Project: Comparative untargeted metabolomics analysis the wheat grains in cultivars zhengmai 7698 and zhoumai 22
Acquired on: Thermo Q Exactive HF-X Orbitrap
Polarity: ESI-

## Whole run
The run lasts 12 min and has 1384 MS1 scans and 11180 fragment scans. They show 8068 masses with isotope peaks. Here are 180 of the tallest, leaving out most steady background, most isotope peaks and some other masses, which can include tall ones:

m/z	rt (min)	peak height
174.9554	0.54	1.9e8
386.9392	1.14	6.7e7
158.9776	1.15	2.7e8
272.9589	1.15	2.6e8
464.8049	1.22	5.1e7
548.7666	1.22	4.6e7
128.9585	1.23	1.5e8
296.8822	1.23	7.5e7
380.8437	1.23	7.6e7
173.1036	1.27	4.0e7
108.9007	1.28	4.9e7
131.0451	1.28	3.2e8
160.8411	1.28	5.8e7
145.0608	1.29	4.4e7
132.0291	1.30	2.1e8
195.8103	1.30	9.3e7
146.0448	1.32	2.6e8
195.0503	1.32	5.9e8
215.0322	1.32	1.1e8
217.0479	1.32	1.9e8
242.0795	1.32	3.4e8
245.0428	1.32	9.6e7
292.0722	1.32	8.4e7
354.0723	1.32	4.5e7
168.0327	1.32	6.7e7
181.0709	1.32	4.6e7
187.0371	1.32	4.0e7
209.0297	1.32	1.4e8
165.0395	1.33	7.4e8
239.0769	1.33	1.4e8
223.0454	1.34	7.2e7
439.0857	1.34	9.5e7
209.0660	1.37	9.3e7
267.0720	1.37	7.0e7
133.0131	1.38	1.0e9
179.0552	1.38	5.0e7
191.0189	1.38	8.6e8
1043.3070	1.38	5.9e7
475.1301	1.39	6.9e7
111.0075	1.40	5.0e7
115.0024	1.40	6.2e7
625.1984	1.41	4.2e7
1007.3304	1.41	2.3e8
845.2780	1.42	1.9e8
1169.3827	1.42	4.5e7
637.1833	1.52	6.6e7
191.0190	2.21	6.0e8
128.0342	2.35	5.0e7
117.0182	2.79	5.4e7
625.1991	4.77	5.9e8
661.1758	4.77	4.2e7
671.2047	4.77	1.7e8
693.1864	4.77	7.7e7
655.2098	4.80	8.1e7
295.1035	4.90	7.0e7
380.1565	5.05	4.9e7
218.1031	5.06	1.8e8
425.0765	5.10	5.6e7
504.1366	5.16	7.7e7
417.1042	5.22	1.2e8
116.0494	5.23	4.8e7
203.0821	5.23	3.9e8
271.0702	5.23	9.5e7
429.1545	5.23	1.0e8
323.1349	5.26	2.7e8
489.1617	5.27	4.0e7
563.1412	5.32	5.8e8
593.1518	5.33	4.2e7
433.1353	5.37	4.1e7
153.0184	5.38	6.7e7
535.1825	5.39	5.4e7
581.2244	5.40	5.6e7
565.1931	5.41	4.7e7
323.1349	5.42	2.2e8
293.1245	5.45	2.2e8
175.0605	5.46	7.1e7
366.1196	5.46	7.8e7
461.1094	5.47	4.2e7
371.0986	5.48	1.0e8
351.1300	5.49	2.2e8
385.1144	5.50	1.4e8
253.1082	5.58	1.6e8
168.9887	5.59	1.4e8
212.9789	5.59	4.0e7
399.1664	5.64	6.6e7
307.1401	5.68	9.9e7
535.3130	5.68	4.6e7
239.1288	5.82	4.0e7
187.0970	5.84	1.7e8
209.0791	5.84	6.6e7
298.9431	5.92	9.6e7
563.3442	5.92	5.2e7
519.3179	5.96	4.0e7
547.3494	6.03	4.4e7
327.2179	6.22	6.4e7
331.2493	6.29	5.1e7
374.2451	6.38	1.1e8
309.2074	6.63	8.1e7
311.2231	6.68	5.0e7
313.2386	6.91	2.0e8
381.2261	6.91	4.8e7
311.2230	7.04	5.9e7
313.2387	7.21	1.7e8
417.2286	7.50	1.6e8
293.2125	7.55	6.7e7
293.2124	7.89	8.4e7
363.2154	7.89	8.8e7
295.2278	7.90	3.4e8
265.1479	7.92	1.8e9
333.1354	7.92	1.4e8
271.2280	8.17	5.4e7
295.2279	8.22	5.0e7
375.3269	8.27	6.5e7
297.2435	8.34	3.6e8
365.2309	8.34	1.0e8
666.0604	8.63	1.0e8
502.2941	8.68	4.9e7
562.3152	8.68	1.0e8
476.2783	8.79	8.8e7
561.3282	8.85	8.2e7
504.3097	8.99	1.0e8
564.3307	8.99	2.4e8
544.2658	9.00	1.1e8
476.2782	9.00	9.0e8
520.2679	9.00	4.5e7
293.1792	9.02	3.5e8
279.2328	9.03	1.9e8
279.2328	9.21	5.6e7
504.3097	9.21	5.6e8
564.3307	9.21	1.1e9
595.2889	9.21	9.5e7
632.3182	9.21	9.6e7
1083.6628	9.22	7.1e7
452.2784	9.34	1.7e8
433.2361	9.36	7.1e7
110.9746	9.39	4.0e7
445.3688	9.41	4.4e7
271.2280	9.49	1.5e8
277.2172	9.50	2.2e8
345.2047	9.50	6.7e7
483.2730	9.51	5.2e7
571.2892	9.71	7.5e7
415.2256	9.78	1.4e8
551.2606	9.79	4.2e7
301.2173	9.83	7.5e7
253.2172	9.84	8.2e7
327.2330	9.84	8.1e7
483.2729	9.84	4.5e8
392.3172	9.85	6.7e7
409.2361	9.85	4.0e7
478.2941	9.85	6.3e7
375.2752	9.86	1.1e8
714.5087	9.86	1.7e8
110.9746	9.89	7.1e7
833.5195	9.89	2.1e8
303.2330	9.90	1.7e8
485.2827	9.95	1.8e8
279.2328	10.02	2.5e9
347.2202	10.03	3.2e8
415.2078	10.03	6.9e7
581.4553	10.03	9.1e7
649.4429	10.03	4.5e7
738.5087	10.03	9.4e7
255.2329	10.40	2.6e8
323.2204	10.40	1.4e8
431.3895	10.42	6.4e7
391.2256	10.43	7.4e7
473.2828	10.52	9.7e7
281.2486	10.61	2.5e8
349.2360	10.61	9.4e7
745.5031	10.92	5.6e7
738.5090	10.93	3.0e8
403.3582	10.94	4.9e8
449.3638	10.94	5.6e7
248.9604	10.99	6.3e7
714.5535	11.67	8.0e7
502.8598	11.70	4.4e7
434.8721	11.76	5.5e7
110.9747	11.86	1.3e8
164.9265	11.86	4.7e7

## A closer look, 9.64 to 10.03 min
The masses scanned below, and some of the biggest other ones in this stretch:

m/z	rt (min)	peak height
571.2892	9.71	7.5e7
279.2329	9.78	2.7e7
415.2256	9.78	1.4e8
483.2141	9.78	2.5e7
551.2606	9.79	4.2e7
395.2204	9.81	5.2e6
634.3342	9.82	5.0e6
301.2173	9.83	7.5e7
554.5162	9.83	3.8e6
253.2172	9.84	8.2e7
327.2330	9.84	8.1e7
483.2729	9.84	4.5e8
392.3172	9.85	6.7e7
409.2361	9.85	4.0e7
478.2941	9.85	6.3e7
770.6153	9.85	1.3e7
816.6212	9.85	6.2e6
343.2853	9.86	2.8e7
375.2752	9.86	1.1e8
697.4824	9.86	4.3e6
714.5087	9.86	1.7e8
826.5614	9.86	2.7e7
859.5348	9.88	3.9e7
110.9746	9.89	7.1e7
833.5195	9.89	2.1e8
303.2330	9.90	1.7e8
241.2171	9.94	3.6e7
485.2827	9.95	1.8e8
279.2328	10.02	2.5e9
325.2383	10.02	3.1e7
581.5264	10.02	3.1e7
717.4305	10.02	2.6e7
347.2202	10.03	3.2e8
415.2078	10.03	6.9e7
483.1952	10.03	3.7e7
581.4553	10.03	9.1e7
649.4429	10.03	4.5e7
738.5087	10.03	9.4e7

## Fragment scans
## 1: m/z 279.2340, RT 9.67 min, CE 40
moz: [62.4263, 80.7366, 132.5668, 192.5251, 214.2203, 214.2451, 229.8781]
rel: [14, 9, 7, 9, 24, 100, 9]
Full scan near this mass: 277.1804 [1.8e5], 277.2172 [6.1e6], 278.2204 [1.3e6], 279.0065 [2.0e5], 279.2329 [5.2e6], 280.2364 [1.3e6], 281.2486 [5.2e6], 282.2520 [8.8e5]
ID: Composition C18H31O2-; not identified further. May be an in-source fragment. Some main peaks are unassigned, so the spectrum may be mixed.

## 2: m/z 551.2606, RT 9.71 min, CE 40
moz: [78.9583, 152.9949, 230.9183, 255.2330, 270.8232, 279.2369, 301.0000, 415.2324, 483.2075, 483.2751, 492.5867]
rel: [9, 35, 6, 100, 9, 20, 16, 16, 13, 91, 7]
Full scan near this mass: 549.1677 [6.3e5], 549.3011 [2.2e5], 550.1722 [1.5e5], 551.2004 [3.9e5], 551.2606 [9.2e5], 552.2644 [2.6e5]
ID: Best ion formula, uncertain: C23H45NaO11P-. Another ion of the same compound would help confirm this.

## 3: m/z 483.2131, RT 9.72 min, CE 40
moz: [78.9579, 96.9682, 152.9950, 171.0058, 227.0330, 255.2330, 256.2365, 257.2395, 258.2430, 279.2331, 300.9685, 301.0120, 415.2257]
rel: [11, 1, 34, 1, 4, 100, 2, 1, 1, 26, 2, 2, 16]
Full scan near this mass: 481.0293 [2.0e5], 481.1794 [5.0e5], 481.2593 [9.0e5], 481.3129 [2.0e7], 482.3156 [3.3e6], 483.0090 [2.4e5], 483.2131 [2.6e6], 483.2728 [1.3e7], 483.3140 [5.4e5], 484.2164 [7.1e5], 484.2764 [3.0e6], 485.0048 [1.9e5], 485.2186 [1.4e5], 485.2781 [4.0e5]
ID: Best ion formula, uncertain: C22H37NaO8P-. Another ion of the same compound would help confirm this. The spectrum may be mixed.

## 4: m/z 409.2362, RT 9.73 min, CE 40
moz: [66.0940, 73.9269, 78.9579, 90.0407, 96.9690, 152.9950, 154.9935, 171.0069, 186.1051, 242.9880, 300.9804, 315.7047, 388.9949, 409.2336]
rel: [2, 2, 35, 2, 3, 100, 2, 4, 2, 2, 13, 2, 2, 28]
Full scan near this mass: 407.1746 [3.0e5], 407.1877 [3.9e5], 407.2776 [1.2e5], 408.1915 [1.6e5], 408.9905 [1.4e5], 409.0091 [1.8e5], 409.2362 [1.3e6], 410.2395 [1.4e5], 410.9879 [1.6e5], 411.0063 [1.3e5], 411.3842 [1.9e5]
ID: Probably LPA 16:0, C19H39O7P, as [M-H]-. Confidence 0.83.
Assigned peaks:
  78.9579 O3P-
  152.9950 C3H6O5P-
  409.2336 C19H38O7P- (precursor)

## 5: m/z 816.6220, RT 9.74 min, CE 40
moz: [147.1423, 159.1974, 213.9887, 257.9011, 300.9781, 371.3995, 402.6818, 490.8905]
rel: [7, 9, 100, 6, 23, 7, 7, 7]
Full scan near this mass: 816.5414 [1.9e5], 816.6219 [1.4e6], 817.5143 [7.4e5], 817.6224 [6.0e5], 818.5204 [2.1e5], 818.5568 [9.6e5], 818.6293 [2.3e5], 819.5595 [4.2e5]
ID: Best ion formula, uncertain: C45H86NO11-. Another ion of the same compound would help confirm this. Confidence 0.85.

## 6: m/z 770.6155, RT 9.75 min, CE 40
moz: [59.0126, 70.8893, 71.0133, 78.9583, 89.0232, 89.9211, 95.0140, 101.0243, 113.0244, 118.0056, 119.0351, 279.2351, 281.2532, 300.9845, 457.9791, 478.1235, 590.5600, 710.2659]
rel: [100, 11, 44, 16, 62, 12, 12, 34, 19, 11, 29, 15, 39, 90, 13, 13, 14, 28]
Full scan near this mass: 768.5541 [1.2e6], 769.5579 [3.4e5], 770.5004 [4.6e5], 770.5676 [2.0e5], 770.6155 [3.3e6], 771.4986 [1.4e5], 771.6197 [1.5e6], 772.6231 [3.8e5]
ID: Probably HexCer 38:1;O3, C44H85NO9, as [M-H]-. Confidence 0.83.
Assigned peaks:
  59.0126 C2H3O2-
  71.0133 C3H3O2-
  89.0232 C3H5O3-
  95.0140 C5H3O2-
  101.0243 C4H5O3-
  113.0244 C5H5O3-
  119.0351 C4H7O4-

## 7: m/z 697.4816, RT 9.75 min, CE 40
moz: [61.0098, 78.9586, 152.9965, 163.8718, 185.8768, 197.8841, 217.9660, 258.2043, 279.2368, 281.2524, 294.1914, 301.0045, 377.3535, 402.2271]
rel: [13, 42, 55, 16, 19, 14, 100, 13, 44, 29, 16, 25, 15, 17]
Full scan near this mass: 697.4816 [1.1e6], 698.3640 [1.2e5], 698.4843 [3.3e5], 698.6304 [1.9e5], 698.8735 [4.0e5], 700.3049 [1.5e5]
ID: Best ion formula, uncertain: C39H70O8P-. Some main peaks are unassigned, so the spectrum may be mixed.

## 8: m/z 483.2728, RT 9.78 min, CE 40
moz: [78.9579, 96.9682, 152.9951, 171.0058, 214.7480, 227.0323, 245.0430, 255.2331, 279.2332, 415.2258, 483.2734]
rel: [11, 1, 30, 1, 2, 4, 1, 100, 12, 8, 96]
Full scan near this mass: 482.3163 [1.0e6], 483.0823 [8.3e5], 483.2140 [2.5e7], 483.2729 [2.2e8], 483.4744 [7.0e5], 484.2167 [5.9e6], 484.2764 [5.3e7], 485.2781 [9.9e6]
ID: Level 3: LPG 16:0 | C22H45O9P | [M-H]-.
Assigned peaks:
  78.9579 O3P-
  152.9951 C3H6O5P-
  483.2734 C22H44O9P- (precursor)

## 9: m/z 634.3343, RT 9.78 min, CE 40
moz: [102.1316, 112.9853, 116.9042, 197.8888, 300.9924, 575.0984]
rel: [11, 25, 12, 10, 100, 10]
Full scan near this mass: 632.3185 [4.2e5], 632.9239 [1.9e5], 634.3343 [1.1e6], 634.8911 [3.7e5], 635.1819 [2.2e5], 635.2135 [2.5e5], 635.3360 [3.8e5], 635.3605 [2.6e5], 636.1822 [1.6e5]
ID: Best ion formula, uncertain: C28H54NNaO11P-. Another ion of the same compound would help confirm this. Confidence 0.55.
Assigned peaks:
  112.9853 C2H2NaO4-
  300.9924 C5H11NaO11P-

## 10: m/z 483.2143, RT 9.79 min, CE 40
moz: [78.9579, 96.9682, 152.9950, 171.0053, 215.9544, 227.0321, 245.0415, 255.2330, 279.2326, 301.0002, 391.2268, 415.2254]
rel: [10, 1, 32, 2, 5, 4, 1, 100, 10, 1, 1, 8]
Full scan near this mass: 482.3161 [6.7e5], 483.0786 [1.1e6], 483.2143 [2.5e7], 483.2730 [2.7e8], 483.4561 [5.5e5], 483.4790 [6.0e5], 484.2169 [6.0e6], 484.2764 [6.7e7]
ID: Best ion formula, uncertain: C22H37NaO8P-. Another ion of the same compound would help confirm this. The spectrum may be mixed.

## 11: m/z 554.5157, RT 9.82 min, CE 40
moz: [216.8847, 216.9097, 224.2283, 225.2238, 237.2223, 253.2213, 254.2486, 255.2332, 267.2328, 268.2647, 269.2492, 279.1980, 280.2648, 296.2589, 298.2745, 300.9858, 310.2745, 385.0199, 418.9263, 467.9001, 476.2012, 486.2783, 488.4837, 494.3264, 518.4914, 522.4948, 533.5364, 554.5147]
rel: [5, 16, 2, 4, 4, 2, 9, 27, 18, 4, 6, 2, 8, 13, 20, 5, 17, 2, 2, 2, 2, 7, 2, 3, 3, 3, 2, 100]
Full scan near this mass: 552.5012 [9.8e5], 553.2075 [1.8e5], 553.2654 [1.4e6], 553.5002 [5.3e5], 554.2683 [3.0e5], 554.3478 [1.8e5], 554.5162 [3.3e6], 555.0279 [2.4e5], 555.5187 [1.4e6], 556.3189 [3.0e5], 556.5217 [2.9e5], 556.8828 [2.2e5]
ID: Composition C34H68NO4-; not identified further. This scan alone may not settle the call.

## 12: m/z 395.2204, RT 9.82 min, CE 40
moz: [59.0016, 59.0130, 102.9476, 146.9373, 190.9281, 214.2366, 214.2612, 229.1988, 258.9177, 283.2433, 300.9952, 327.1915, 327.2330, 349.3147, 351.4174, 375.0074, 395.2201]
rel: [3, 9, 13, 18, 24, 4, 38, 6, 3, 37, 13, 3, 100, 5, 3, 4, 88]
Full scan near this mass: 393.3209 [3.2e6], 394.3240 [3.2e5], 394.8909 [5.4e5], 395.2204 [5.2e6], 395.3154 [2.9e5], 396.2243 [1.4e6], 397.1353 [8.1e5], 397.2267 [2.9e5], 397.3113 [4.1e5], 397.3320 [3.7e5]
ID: Best ion formula, uncertain: C23H32NaO4-. Another ion of the same compound would help confirm this.

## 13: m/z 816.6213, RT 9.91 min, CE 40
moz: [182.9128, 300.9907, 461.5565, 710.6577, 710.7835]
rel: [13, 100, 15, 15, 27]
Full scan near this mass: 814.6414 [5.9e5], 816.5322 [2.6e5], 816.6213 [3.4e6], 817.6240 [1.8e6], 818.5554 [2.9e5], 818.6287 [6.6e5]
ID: Comes out with scan 6, and together they fit one molecule, C44H85NO9, as [M-H]- there and [M+HCOO]- here. That would make the ion C45H86NO11-.

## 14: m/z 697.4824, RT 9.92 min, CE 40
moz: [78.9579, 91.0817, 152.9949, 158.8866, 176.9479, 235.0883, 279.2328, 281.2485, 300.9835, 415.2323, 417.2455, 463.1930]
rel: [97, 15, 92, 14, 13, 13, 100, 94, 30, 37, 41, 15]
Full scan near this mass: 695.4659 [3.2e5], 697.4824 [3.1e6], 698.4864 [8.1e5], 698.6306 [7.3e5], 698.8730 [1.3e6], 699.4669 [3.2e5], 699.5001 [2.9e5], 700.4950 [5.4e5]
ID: PA 18:1_18:2, C39H71O8P, [M-H]-; phosphatidic acid by its class-specific fragments.
Assigned peaks:
  78.9579 O3P-
  152.9949 C3H6O5P-

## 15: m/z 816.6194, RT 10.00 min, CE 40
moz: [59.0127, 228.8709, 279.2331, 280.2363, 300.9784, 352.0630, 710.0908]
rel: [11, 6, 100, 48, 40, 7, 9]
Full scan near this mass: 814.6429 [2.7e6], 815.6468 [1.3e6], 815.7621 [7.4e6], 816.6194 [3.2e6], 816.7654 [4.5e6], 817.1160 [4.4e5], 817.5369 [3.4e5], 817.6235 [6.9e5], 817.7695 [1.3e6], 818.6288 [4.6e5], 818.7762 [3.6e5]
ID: This mass peaks at the same time as that of scan 6, and together they fit one molecule, C44H85NO9, as [M-H]- there and [M+HCOO]- here. The ion is then C45H86NO11-.

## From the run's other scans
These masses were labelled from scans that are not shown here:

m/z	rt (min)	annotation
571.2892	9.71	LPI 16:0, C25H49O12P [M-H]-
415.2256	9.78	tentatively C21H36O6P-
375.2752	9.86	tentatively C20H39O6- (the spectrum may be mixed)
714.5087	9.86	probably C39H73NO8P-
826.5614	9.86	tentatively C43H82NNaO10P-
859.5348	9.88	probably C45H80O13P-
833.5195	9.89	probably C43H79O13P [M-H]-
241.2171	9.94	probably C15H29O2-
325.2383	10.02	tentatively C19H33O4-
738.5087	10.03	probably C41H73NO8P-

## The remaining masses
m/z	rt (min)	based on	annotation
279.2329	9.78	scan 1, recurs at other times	probably C18H31O2- (the spectrum may be mixed) (perhaps background, or a peak's tail)
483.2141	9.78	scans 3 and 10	tentatively C22H37NaO8P- (the spectrum may be mixed)
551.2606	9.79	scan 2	tentatively C23H45NaO11P-
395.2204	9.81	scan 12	tentatively C23H32NaO4-
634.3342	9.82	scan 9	tentatively C28H54NNaO11P-
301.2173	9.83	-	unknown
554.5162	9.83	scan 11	probably C34H68NO4-
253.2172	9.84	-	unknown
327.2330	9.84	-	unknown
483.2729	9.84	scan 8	LPG 16:0, C22H45O9P [M-H]-
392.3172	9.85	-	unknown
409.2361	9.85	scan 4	likely LPA 16:0, C19H39O7P [M-H]-
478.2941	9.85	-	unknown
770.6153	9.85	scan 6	likely HexCer 38:1;O3, C44H85NO9 [M-H]-
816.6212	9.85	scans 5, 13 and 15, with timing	probably [M+HCOO]- of the molecule that gives 770.6153 (likely HexCer 38:1;O3)
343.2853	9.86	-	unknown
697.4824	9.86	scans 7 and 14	PA 18:1_18:2, C39H71O8P [M-H]-
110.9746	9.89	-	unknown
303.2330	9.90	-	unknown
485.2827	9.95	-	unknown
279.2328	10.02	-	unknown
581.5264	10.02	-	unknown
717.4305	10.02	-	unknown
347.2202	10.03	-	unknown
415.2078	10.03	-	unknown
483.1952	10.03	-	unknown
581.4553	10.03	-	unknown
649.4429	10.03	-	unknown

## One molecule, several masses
- At 9.85 min, 2 masses probably come from one molecule, likely HexCer 38:1;O3 (C44H85NO9): 770.6153 [M-H]- and 816.6212 [M+HCOO]-.